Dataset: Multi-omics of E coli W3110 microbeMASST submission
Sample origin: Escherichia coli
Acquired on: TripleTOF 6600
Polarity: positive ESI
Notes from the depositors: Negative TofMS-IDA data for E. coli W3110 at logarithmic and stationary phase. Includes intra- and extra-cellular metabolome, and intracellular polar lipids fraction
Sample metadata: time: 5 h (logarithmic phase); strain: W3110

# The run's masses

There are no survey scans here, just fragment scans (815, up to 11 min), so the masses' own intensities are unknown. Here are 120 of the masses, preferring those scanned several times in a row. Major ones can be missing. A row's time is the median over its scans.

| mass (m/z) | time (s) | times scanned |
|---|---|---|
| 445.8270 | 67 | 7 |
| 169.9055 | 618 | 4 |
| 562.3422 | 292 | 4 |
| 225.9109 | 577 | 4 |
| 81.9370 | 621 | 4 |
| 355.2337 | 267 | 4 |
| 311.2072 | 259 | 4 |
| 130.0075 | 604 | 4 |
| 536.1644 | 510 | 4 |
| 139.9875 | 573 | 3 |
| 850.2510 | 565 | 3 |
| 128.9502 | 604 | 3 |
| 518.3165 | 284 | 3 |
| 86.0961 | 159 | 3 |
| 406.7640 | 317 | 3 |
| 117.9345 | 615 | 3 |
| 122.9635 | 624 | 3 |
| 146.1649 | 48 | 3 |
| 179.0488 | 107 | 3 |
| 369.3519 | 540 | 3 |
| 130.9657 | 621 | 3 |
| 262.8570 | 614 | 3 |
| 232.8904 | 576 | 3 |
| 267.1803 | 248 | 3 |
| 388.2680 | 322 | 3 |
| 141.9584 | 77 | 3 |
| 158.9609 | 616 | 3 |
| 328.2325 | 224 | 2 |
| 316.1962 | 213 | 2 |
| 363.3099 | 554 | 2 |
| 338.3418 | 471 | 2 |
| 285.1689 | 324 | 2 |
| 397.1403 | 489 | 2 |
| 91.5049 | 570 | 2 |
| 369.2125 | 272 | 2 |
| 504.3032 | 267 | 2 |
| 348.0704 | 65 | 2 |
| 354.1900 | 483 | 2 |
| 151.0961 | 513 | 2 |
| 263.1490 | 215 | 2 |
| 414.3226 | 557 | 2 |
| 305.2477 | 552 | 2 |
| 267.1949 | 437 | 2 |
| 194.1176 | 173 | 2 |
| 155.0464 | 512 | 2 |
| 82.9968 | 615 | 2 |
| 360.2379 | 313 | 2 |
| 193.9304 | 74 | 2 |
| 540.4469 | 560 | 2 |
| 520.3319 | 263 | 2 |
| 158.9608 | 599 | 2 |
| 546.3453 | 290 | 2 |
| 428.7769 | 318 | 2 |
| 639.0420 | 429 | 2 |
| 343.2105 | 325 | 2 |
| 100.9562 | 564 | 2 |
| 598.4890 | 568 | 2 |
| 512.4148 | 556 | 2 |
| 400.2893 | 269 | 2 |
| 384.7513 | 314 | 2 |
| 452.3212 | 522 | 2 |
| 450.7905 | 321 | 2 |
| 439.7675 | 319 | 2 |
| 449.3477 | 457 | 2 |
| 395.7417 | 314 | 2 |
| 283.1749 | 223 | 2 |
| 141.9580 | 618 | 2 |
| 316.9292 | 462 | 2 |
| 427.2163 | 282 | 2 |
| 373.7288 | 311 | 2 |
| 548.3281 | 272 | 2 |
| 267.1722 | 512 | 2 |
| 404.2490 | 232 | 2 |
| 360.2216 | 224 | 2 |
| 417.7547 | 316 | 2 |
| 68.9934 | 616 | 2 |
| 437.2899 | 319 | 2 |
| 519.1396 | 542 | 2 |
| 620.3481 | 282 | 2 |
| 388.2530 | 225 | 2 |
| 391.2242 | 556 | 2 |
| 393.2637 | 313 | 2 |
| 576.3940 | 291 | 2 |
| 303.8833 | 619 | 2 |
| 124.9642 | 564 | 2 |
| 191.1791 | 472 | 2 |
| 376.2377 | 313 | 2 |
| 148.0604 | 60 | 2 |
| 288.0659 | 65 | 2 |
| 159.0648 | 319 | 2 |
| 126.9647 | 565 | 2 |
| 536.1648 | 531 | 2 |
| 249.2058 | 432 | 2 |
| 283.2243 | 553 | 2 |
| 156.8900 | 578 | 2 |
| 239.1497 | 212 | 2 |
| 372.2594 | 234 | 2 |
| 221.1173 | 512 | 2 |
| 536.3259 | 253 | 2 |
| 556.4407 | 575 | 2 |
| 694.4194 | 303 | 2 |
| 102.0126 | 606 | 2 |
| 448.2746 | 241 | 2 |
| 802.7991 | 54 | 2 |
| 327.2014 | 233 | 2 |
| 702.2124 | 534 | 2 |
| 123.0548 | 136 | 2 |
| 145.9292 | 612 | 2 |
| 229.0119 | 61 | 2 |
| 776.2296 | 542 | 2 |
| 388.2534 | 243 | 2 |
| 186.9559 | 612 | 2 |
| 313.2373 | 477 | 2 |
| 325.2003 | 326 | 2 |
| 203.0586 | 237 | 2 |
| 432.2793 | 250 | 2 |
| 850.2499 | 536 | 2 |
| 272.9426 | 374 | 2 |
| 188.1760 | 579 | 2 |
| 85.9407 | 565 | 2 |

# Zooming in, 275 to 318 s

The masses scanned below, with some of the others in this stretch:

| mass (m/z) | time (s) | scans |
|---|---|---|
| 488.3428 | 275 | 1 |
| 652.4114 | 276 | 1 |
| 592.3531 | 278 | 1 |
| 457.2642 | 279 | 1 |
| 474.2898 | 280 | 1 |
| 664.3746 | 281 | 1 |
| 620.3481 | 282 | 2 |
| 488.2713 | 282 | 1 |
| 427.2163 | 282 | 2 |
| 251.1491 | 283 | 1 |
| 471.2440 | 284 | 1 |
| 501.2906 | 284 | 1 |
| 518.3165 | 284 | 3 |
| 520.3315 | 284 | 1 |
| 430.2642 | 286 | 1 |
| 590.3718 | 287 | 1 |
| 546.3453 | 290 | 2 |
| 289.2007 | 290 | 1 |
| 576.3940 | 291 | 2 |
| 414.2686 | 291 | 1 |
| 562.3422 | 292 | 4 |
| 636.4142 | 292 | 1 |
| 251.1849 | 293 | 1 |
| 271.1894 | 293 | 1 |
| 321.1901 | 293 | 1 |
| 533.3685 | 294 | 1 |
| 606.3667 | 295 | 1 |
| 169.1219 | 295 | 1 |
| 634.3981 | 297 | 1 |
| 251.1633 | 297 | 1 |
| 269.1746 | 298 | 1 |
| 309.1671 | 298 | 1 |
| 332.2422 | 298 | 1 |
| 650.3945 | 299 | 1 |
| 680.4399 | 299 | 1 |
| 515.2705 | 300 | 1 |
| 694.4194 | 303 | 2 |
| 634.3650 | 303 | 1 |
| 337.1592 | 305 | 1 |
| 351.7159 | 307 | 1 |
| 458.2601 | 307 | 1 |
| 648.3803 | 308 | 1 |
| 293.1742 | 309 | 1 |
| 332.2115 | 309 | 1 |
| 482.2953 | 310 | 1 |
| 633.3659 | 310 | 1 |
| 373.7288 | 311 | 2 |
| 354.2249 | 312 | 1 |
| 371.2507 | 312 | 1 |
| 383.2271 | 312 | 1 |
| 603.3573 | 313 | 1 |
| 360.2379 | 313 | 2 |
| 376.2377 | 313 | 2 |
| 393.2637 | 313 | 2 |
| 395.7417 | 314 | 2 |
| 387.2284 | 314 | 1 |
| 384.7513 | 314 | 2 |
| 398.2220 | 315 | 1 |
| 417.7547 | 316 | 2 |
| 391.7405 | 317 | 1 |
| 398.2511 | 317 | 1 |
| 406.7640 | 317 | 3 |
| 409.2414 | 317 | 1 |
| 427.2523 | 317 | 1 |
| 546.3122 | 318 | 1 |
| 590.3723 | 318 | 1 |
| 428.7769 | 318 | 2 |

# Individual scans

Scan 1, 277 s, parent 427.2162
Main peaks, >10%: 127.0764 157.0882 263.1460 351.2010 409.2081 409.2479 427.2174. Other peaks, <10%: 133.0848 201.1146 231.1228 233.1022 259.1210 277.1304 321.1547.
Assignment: Ion formula probably C18H35O11+. This scan alone may not settle the call. (p = 0.68).
Ranked candidates for C18H34O11 [M+H]+:
- O=C(O)CCOCCOCCOCCOCCOCCOCCOCCC(=O)O: 25%
- COC(=O)COCCOCCOCCOCCOCCOCCOCC(=O)OC: 4%
- COC(=O)COCCOCCOCCOCCOCCOCCOCCC(=O)O: 4%
- COC(=O)CCOCCOCCOCCOCCOCCOCCOCC(=O)O: 3%
- other: 64%
Peak assignments:
- m/z 133.0848 C6H13O3+
- m/z 231.1228 C11H19O5+ (loss of C7H16O6)
- m/z 233.1022 C10H17O6+ (loss of C8H18O5)
- m/z 321.1547 C14H25O8+ (loss of C4H10O3)
- m/z 351.2010 C16H31O8+ (loss of C2H4O3)
- m/z 409.2081 C18H33O10+ (loss of H2O)
- m/z 427.2174 C18H35O11+ precursor

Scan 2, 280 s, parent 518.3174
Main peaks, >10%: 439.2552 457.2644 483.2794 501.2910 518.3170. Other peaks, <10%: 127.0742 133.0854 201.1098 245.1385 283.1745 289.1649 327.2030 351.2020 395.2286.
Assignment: Precursor loses NH3 to 501.2910, H2O + NH3 to 483.2794.

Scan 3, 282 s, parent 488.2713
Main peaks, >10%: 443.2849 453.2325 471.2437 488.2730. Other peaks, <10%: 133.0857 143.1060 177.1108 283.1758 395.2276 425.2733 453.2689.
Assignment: Formula candidates: C22H44NNaO7P+, score 0.26. Precursor loses NH3 to 471.2437, H2O + NH3 to 453.2325.

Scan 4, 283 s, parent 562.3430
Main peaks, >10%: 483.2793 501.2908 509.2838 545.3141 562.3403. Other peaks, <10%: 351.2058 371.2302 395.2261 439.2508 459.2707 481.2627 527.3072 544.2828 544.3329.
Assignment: Precursor loses NH3 to 545.3141, H2O to 544.3329.

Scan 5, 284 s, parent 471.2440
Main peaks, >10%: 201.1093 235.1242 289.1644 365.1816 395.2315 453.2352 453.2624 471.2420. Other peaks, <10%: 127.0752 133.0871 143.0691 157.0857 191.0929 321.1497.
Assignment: Formula candidates: C21H35N4O8+, score 0.27.

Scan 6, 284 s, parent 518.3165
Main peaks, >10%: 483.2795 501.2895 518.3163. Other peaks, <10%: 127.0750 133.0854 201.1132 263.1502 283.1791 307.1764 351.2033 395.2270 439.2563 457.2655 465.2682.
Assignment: Precursor loses NH3 to 501.2895, H2O + NH3 to 483.2795.

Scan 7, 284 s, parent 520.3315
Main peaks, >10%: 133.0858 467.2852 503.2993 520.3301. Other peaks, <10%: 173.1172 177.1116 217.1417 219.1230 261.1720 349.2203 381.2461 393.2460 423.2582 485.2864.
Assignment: [M+NH4]+ of C22H46O12; best candidate, uncertain: undecaethylene glycol, OCCOCCOCCOCCOCCOCCOCCOCCOCCOCCOCCO. (p = 0.51).
Ranked candidates for C22H46O12 [M+NH4]+:
- undecaethylene glycol, OCCOCCOCCOCCOCCOCCOCCOCCOCCOCCOCCO: 51%
- other: 49%
Peak assignments:
- m/z 133.0858 C6H13O3+
- m/z 177.1116 C8H17O4+
- m/z 217.1417 C11H21O4+
- m/z 467.2852 C22H43O10+ (loss of 2 H2O + NH3)
- m/z 520.3301 C22H50NO12+ precursor

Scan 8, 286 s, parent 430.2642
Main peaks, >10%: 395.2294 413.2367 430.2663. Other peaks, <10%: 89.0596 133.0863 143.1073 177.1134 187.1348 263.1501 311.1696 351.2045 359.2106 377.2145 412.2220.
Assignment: Ion formula probably C18H40NO10+. The call may need more than this one scan. (p = 0.65).
Peak assignments:
- m/z 133.0863 C6H13O3+
- m/z 377.2145 C18H33O8+ (loss of 2 H2O + NH3)
- m/z 413.2367 C18H37O10+ (loss of NH3)
- m/z 430.2663 C18H40NO10+ precursor

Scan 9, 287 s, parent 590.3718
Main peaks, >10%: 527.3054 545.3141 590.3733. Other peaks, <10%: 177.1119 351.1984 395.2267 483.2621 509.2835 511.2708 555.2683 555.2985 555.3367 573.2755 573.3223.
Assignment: Precursor loses C2H7N to 545.3141.

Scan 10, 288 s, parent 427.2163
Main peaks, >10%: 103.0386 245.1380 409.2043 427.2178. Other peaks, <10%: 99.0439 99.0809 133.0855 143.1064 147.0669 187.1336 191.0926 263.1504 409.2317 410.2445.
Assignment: C18H35O11+; most likely C18H34O11 as [M+H]+. No structure assigned. (p = 0.75).
Ranked candidates for C18H34O11 [M+H]+:
- O=C(O)CCOCCOCCOCCOCCOCCOCCOCCC(=O)O: 39%
- COC(=O)COCCOCCOCCOCCOCCOCCOCC(=O)OC: 7%
- COC(=O)COCCOCCOCCOCCOCCOCCOCCC(=O)O: 7%
- COC(=O)CCOCCOCCOCCOCCOCCOCCOCC(=O)O: 5%
- other: 42%
Peak assignments:
- m/z 99.0439 C5H7O2+
- m/z 99.0809 C6H11O+
- m/z 103.0386 C4H7O3+
- m/z 133.0855 C6H13O3+
- m/z 143.1064 C8H15O2+
- m/z 187.1336 C10H19O3+
- m/z 245.1380 C12H21O5+ (loss of C6H14O6)
- m/z 409.2043 C18H33O10+ (loss of H2O)
- m/z 427.2178 C18H35O11+ precursor

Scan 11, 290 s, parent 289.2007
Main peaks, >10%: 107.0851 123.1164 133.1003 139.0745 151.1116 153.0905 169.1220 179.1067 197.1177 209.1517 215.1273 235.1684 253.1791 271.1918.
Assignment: Composition C15H29O5+; not identified further. (p = 0.94).
Peak assignments:
- m/z 107.0851 C8H11+
- m/z 123.1164 C9H15+ (loss of C6H14O5)
- m/z 133.1003 C10H13+
- m/z 139.0745 C8H11O2+
- m/z 151.1116 C10H15O+
- m/z 153.0905 C9H13O2+
- m/z 169.1220 C10H17O2+ (loss of C5H12O3)
- m/z 209.1517 C13H21O2+
- m/z 215.1273 C11H19O4+ (loss of C4H10O)
- m/z 235.1684 C15H23O2+ (loss of 3 H2O)
- m/z 253.1791 C15H25O3+ (loss of 2 H2O)

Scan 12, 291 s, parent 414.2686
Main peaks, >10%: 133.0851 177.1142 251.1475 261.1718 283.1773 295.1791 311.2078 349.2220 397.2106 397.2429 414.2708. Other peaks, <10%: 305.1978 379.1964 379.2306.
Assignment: Ion formula probably C18H40NO9+. The call may need more than this one scan. (p = 0.54).
Peak assignments:
- m/z 133.0851 C6H13O3+
- m/z 177.1142 C11H15NO+•
- m/z 251.1475 C11H23O6+ (loss of C7H17NO3)
- m/z 283.1773 C15H25NO4+•
- m/z 311.2078 C17H29NO4+•
- m/z 349.2220 C17H33O7+
- m/z 379.2306 C18H35O8+ (loss of H2O + NH3)
- m/z 397.2429 C18H37O9+ (loss of NH3)
- m/z 414.2708 C18H40NO9+ precursor

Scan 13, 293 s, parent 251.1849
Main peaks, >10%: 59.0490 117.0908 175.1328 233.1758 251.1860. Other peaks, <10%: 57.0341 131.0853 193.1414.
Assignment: [M+H]+ of C12H26O5; best candidate, uncertain: Tetrapropylene glycol, CC(O)COC(C)COC(C)COC(C)CO. (p = 0.52). Likely class: Organooxygen compounds.
Ranked candidates for C12H26O5 [M+H]+:
- Tetrapropylene glycol, CC(O)COC(C)COC(C)COC(C)CO: 52%
- CC(O)COCC(C)OC(C)COCC(C)O: 7%
- 1-[2-[2-(2-hydroxypropoxy)propoxy]propoxy]propan-2-ol, CC(O)COCC(C)OCC(C)OCC(C)O: 6%
- 3-[3-[3-(3-hydroxypropoxy)propoxy]propoxy]propan-1-ol, OCCCOCCCOCCCOCCCO: 4%
- other: 31%
Peak assignments:
- m/z 57.0341 C3H5O+
- m/z 59.0490 C3H7O+ (loss of C9H20O4)
- m/z 117.0908 C6H13O2+ (loss of C6H14O3)
- m/z 175.1328 C9H19O3+ (loss of C3H8O2)
- m/z 251.1860 C12H27O5+ precursor

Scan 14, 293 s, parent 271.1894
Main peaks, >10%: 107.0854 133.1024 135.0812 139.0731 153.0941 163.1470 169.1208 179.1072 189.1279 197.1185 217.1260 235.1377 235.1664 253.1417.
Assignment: Ion formula probably C15H27O4+. Another ion of the same compound would help confirm this.

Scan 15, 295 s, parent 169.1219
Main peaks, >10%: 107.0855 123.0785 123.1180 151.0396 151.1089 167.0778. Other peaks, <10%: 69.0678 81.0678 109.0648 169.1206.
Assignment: Ion formula probably C10H17O2+. The call may need more than this one scan.

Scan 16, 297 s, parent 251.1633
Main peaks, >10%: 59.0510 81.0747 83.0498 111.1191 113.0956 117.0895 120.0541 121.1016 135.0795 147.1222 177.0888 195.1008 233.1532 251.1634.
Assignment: Ion formula probably C15H23O3+.

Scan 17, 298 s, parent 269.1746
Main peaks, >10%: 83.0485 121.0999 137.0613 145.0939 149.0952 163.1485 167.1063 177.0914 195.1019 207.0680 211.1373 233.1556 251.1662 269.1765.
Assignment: Composition C15H25O4+; not identified further. This scan alone may not settle the call.

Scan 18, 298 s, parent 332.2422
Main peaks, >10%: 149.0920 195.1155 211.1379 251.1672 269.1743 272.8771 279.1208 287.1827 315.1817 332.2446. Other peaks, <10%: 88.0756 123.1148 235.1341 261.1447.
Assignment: Precursor loses C2H7N to 287.1827. Small ions: 88.0756 C4H10NO+.

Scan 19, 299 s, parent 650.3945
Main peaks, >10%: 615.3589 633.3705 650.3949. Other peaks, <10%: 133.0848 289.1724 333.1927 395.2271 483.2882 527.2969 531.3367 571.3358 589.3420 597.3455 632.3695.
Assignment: No confident match or formula.

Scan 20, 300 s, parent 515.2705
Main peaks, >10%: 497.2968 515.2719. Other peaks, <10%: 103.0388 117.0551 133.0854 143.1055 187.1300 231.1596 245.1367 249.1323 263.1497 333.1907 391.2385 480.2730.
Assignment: C22H43O13+; most likely C22H42O13 as [M+H]+. No structure assigned. (p = 0.75). Likely class: Carboxylic acids and derivatives.
Ranked candidates for C22H42O13 [M+H]+:
- O=C(O)CCOCCOCCOCCOCCOCCOCCOCCOCCOCCC(=O)O: 38%
- COC(=O)COCCOCCOCCOCCOCCOCCOCCOCCOCCC(=O)O: 9%
- COC(=O)COCCOCCOCCOCCOCCOCCOCCOCCOCC(=O)OC: 6%
- COC(=O)CCOCCOCCOCCOCCOCCOCCOCCOCCOCC(=O)O: 5%
- other: 42%
Peak assignments:
- m/z 103.0388 C4H7O3+
- m/z 117.0551 C5H9O3+
- m/z 133.0854 C6H13O3+
- m/z 143.1055 C8H15O2+
- m/z 231.1596 C12H23O4+
- m/z 245.1367 C12H21O5+
- m/z 249.1323 C11H21O6+
- m/z 263.1497 C12H23O6+
- m/z 333.1907 C16H29O7+ (loss of C6H14O6)
- m/z 515.2719 C22H43O13+ precursor

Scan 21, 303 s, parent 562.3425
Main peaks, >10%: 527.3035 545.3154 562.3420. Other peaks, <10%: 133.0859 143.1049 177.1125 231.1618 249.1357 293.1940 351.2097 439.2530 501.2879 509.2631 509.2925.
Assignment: Precursor loses NH3 to 545.3154, H2O + NH3 to 527.3035.

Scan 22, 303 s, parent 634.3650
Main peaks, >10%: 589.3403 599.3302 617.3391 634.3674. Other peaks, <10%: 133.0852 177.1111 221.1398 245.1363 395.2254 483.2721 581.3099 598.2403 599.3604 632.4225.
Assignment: Formula candidates: C31H53N3NaO9+, score 0.29. Precursor loses NH3 to 617.3391, CH3NO to 589.3403.

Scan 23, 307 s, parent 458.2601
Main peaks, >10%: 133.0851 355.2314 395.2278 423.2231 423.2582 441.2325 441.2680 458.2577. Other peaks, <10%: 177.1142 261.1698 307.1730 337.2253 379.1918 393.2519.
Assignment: Formula candidates: C23H37N3NaO5+, score 0.09. Precursor loses NH3 to 441.2325, H2O + NH3 to 423.2231.

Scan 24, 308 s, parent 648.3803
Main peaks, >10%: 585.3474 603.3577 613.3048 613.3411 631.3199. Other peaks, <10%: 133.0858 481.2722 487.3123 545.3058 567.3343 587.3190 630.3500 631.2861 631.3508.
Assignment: Precursor loses H2O + NH3 to 613.3411, CH3NO to 603.3577.

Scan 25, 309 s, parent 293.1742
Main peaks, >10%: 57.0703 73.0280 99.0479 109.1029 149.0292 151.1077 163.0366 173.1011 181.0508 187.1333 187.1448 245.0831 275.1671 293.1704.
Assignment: Ion formula probably C17H25O4+.

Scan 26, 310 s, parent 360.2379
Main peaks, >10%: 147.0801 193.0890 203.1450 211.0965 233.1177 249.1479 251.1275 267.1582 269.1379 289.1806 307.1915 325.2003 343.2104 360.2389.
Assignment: C18H34NO6+; most likely C18H30O6 as [M+NH4]+. No structure assigned. (p = 0.97).
Peak assignments:
- m/z 147.0801 C10H11O+
- m/z 249.1479 C15H21O3+
- m/z 267.1582 C15H23O4+
- m/z 289.1806 C18H25O3+
- m/z 307.1915 C18H27O4+ (loss of 2 H2O + NH3)
- m/z 325.2003 C18H29O5+ (loss of H2O + NH3)
- m/z 343.2104 C18H31O6+ (loss of NH3)
- m/z 360.2389 C18H34NO6+ precursor

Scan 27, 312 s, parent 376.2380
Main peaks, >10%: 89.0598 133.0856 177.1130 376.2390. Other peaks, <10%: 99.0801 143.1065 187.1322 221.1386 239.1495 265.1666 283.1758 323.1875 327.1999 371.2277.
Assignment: Small ions: 89.0598 C4H9O2+. Possible markers: 89.0598 (polyethylene glycol unit).

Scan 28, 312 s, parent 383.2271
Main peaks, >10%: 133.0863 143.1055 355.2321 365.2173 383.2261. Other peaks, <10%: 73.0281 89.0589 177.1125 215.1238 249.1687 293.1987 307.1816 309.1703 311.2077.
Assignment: Level 4: C17H34O9 | [M+H]+.
Peak assignments:
- m/z 73.0281 C3H5O2+
- m/z 89.0589 C4H9O2+
- m/z 133.0863 C6H13O3+
- m/z 143.1055 C8H15O2+
- m/z 177.1125 C8H17O4+
- m/z 249.1687 C12H25O5+ (loss of C5H10O4)
- m/z 355.2321 C16H35O8+ (loss of CO)
- m/z 365.2173 C17H33O8+ (loss of H2O)
- m/z 383.2261 C17H35O9+ precursor

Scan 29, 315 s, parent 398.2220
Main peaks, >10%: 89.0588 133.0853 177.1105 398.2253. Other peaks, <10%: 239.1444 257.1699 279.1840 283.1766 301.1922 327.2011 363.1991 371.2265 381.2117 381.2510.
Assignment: Small ions: 89.0588 C4H9O2+. Possible markers: 89.0588 (polyethylene glycol unit).

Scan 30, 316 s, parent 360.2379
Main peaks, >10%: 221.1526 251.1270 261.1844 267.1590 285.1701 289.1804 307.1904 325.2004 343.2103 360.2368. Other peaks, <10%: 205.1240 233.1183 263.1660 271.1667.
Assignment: C18H34NO6+; most likely C18H30O6 as [M+NH4]+. No structure assigned. (p = 0.99).
Peak assignments:
- m/z 261.1844 C17H25O2+
- m/z 267.1590 C15H23O4+
- m/z 271.1667 C18H23O2+
- m/z 285.1701 C15H25O5+ (loss of C3H9NO)
- m/z 289.1804 C18H25O3+
- m/z 307.1904 C18H27O4+ (loss of 2 H2O + NH3)
- m/z 325.2004 C18H29O5+ (loss of H2O + NH3)
- m/z 343.2103 C18H31O6+ (loss of NH3)
- m/z 360.2368 C18H34NO6+ precursor

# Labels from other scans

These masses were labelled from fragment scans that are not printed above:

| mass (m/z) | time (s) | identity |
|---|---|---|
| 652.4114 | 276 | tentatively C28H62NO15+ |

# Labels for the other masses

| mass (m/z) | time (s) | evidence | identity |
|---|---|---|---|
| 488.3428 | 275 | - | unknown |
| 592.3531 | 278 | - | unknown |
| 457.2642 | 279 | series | likely an ethoxylated polymer, one of a series with steps of C2H4O |
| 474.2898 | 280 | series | likely an ethoxylated polymer, one of a series with steps of C2H4O |
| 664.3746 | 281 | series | likely an ethoxylated polymer, one of a series with steps of C2H4O |
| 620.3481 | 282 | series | likely an ethoxylated polymer, one of a series with steps of C2H4O |
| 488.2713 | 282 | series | likely an ethoxylated polymer, one of a series with steps of C2H4O |
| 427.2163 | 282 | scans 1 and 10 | probably C18H34O11 [M+H]+, in a PEG-type series, so probably a contaminant |
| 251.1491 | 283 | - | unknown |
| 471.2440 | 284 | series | likely an ethoxylated polymer, one of a series with steps of C2H4O |
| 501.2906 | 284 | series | likely an ethoxylated polymer, one of a series with steps of C2H4O |
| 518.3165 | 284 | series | likely an ethoxylated polymer, one of a series with steps of C2H4O |
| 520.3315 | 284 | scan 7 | tentatively undecaethylene glycol, C22H46O12 [M+NH4]+, usually a lab contaminant |
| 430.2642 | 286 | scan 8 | tentatively C18H40NO10+, in a PEG-type series, so probably a contaminant |
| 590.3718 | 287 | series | likely an ethoxylated polymer, one of a series with steps of C2H4O |
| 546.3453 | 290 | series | likely an ethoxylated polymer, one of a series with steps of C2H4O |
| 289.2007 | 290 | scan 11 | C15H29O5+ |
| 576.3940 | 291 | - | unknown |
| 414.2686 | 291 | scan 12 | tentatively C18H40NO9+, in a PEG-type series, so probably a contaminant |
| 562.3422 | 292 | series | likely an ethoxylated polymer, one of a series with steps of C2H4O |
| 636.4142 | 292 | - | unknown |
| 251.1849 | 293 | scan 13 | tentatively Tetrapropylene glycol, C12H26O5 [M+H]+, usually a lab contaminant |
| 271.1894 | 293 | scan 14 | tentatively C15H27O4+ |
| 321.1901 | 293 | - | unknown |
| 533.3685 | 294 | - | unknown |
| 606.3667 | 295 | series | likely an ethoxylated polymer, one of a series with steps of C2H4O |
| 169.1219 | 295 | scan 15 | tentatively C10H17O2+ |
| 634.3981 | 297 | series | likely an ethoxylated polymer, one of a series with steps of C2H4O |
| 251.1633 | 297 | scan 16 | tentatively C15H23O3+ |
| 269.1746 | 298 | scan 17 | probably C15H25O4+ |
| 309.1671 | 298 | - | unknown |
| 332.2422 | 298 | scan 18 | unknown |
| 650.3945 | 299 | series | likely an ethoxylated polymer, one of a series with steps of C2H4O |
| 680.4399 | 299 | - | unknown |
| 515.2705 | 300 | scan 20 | probably C22H42O13 [M+H]+, in a PEG-type series, so probably a contaminant |
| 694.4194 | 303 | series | likely an ethoxylated polymer, one of a series with steps of C2H4O |
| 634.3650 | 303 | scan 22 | unknown |
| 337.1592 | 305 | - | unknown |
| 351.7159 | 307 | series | likely an ethoxylated polymer, one of a series with steps of C2H4O |
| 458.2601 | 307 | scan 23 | unknown |
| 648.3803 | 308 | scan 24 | unknown |
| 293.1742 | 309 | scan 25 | tentatively C17H25O4+ |
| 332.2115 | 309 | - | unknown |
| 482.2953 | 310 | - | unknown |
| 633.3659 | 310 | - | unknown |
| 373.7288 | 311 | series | likely an ethoxylated polymer, one of a series with steps of C2H4O |
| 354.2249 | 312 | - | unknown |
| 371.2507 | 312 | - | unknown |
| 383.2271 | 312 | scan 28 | probably C17H34O9 [M+H]+ |
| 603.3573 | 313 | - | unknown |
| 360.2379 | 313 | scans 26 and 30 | probably C18H30O6 [M+NH4]+ |
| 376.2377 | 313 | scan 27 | unknown |
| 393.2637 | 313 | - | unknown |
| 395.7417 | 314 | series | likely an ethoxylated polymer, one of a series with steps of C2H4O |
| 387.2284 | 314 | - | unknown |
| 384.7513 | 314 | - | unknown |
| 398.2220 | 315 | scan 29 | unknown |
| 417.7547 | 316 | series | likely an ethoxylated polymer, one of a series with steps of C2H4O |
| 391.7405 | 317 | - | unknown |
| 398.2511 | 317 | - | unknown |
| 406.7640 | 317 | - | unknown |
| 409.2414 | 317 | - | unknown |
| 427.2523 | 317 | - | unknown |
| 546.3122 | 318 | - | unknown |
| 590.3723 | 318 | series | likely an ethoxylated polymer, one of a series with steps of C2H4O |
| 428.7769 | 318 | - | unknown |